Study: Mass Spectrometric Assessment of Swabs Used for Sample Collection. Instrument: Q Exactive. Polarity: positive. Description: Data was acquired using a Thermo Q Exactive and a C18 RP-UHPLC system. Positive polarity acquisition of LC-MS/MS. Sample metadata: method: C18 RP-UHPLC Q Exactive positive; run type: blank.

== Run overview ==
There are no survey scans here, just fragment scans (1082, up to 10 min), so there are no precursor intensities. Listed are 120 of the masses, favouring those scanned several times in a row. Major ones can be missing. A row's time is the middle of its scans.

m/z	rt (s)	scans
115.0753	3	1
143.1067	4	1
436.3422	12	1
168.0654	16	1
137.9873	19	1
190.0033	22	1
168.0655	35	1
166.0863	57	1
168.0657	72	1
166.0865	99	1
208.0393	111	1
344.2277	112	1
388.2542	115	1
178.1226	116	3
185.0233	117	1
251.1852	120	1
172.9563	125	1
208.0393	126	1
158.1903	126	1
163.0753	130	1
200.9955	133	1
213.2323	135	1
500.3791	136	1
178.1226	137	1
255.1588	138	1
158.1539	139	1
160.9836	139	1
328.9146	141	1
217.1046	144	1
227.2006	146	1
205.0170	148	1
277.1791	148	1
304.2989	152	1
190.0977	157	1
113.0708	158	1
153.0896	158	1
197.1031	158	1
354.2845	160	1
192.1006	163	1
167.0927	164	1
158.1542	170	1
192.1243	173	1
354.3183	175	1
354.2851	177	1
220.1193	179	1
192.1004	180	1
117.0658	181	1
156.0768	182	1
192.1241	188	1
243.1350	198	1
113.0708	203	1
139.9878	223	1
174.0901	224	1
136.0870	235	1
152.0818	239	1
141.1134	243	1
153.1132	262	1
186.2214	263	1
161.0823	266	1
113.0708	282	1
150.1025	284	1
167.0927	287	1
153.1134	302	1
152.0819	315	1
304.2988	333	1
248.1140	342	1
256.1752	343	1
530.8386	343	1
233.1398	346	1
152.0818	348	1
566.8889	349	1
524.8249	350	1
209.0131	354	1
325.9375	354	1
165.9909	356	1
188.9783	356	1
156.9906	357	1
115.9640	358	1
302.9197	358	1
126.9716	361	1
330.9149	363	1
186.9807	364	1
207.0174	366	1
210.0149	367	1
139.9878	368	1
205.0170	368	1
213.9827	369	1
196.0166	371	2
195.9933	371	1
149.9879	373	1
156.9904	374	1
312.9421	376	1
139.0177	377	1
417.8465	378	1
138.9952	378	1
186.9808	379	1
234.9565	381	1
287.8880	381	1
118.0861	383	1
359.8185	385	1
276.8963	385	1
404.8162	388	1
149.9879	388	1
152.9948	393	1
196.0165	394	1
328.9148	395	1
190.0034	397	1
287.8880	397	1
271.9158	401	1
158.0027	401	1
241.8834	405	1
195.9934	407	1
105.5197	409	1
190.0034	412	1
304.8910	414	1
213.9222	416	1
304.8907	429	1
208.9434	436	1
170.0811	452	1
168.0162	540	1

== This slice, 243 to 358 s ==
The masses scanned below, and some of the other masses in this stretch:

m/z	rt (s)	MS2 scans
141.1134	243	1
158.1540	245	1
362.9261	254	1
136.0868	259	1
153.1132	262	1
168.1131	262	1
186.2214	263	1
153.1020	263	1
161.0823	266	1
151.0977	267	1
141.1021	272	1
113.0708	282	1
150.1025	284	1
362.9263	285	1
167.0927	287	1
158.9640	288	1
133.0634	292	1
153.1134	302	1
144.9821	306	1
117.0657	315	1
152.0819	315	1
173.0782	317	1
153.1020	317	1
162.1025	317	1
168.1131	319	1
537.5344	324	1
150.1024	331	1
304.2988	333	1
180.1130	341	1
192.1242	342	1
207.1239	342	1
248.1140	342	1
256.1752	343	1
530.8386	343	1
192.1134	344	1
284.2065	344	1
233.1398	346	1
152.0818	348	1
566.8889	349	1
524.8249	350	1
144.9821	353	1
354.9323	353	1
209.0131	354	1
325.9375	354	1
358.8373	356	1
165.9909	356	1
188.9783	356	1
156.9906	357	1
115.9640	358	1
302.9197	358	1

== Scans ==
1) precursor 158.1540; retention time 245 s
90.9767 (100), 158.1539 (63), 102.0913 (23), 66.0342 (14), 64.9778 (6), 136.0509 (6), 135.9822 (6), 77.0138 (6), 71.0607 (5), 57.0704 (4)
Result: Assigned product ions: 102.0913 C5H12NO+, 57.0704 C4H9+. Ion C9H20NO+, likely [M+H]+ of C9H19NO; structure open.

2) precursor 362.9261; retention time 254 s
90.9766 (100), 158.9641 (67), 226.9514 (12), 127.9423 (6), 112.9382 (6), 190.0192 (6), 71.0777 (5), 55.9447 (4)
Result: Likely salt cluster ion.

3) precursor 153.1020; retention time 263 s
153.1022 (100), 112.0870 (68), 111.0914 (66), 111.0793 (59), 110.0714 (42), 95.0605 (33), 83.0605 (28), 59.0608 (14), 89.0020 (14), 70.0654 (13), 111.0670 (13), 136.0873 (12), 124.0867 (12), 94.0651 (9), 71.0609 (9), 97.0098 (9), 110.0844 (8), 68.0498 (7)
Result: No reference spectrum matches. No formula scored well. Neutral losses: C2H2O to 111.0914.

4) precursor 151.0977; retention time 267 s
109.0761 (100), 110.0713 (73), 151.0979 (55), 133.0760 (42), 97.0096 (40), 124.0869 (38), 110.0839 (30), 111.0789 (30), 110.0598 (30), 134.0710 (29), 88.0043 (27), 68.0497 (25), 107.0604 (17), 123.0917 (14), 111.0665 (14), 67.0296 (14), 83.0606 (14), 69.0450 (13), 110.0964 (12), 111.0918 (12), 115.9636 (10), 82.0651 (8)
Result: Best ion formula, uncertain: C7H11N4+. This spectrum alone may not be enough to confirm it.

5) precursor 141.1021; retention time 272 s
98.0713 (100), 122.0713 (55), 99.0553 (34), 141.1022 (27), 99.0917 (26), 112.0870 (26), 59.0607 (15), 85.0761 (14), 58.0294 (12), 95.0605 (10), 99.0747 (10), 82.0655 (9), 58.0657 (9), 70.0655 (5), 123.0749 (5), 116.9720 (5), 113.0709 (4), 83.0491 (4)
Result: Assigned ions: 99.0917 C5H11N2+, 99.0553 C4H7N2O+, 85.0761 C4H9N2+, 59.0607 C2H7N2+. Best ion formula, uncertain: C7H13N2O+.

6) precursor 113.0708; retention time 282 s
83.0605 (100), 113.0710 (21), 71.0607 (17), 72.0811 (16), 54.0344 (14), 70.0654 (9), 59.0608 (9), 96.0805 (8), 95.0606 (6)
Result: Ion C5H9N2O+, likely [M+H]+ of C5H8N2O; structure open.

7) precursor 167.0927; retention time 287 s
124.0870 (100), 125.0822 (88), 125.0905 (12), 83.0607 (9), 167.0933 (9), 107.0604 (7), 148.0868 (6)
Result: Fragment formulas: 125.0822 C5H9N4+, 124.0870 C6H10N3+. Ion C7H11N4O+, likely [M+H]+ of C7H10N4O; structure open.
Structure candidates for C7H10N4O [M+H]+, most likely first:
N-(2-amino-6-methylpyrimidin-4-yl)acetamide, CC(=O)Nc1cc(C)nc(N)n1, p=0.06
CC(=O)Nc1nnc(C)c(C)n1 (in silico), p=0.05
something else, p=0.89

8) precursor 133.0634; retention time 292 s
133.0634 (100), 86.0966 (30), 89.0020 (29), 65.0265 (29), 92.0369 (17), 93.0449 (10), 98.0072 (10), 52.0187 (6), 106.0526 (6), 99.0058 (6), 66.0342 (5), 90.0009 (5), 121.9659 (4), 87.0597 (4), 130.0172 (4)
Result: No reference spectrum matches. No formula scored well. Neutral losses: HCN to 106.0526.

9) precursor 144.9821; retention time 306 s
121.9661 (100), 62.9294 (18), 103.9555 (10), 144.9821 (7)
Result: Likely inorganic or metal-containing ion.

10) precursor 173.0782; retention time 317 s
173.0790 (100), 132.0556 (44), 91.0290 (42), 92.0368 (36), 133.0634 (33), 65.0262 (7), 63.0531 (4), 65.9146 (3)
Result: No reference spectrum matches. No formula scored well.

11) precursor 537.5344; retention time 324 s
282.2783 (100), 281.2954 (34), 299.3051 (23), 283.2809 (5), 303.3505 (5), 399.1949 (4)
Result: Assigned product ions: 299.3051 C18H39N2O+, 282.2783 C18H36NO+, 281.2954 C18H37N2+. [M+H]+ of C34H68N2O2; a weak lead is N-[2-(hexadecanoylamino)ethyl]hexadecanamide, CCCCCCCCCCCCCCCC(=O)NCCNC(=O)CCCCCCCCCCCCCCC or something close to it.
Structure candidates for C34H68N2O2 [M+H]+, most likely first:
N-[2-(hexadecanoylamino)ethyl]hexadecanamide, CCCCCCCCCCCCCCCC(=O)NCCNC(=O)CCCCCCCCCCCCCCC, p=0.39
something else, p=0.61

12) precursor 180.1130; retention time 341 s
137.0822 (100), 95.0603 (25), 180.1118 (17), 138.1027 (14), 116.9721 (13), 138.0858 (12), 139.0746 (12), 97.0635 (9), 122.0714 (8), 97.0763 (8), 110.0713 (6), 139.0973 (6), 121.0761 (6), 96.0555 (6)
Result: Composition C9H14N3O+; not identified further. This scan alone may not settle the call.

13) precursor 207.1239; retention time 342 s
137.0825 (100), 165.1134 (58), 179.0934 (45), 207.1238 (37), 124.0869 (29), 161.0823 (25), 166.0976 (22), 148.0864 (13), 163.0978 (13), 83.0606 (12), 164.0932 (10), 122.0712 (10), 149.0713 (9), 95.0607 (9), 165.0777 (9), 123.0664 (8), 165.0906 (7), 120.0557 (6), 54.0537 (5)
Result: Best ion formula, uncertain: C10H15N4O+.

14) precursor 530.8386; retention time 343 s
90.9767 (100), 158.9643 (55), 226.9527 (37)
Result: Likely salt cluster ion: C5H9O12Cl2Na7K+.

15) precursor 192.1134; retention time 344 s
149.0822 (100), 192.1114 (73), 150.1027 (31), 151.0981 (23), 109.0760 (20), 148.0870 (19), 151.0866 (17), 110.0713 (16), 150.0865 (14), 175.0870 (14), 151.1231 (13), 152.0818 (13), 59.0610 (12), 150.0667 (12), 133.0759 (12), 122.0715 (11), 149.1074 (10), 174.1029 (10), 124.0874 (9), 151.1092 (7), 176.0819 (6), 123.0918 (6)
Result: Assigned ions: 150.1027 C8H12N3+, 148.0870 C8H10N3+, 109.0760 C6H9N2+. Composition C10H14N3O+; not identified further.

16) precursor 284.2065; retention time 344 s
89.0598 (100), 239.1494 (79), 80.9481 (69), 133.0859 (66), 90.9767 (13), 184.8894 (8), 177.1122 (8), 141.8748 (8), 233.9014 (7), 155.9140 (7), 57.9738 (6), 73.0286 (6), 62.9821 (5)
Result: Peaks explained: 239.1494 C10H23O6+, 133.0859 C6H13O3+, 89.0598 C4H9O2+. Ion C12H30NO6+, likely [M+NH4]+ of C12H26O6; structure open.
Structure candidates for C12H26O6 [M+NH4]+, most likely first:
3,6,9,12,15-Pentaoxaheptadecan-1-ol, CCOCCOCCOCCOCCOCCO, p=0.28
something else, p=0.72

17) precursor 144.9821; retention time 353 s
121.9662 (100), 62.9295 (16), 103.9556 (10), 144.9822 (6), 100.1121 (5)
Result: Likely inorganic or metal-containing ion.

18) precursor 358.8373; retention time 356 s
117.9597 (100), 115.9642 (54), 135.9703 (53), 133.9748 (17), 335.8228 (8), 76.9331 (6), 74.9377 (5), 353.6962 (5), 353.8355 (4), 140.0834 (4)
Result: Likely inorganic or metal-containing ion.

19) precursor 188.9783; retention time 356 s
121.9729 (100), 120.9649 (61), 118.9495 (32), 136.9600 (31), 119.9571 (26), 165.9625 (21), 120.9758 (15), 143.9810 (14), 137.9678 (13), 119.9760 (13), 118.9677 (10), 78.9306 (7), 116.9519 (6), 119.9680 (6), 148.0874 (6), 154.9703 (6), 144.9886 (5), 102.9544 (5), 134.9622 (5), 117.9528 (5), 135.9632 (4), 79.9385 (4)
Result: Likely inorganic or metal-containing ion.

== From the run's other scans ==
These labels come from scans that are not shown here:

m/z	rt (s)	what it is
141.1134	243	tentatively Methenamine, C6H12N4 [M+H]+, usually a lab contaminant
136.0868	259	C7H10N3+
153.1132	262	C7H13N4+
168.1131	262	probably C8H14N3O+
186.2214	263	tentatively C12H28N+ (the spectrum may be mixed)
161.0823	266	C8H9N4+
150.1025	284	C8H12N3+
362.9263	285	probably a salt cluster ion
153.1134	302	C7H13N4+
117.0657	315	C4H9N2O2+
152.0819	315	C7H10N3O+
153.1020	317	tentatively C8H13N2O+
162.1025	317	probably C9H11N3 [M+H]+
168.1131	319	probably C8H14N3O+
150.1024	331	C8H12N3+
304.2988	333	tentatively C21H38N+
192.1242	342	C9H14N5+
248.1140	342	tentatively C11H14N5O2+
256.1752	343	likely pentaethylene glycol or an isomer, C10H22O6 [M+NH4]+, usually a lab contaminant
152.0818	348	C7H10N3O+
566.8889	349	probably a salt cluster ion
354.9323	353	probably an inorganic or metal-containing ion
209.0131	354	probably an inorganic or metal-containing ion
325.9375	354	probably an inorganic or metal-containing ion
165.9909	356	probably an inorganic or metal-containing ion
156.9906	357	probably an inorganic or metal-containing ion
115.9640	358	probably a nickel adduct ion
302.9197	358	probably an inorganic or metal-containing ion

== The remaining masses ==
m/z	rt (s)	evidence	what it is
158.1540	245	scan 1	probably C9H19NO [M+H]+
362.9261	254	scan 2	probably a salt cluster ion
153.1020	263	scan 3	unlabelled
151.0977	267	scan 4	tentatively C7H11N4+
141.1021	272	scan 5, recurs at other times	tentatively C7H13N2O+ (perhaps background, or a peak's tail)
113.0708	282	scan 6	probably C5H8N2O [M+H]+
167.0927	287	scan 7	probably C7H10N4O [M+H]+
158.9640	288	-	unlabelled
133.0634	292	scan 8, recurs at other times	unlabelled (perhaps background, or a peak's tail)
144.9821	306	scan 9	probably an inorganic or metal-containing ion
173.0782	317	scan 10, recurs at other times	unlabelled (perhaps background, or a peak's tail)
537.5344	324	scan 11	tentatively N-[2-(hexadecanoylamino)ethyl]hexadecanamide or an isomer, C34H68N2O2 [M+H]+, usually a lab contaminant
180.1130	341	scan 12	probably C9H14N3O+
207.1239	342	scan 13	tentatively C10H15N4O+
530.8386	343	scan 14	probably a salt cluster ion
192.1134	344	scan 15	C10H14N3O+
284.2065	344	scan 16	probably C12H26O6 [M+NH4]+
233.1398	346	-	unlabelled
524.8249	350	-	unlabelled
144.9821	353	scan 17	probably an inorganic or metal-containing ion
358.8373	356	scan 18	probably an inorganic or metal-containing ion
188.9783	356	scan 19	probably an inorganic or metal-containing ion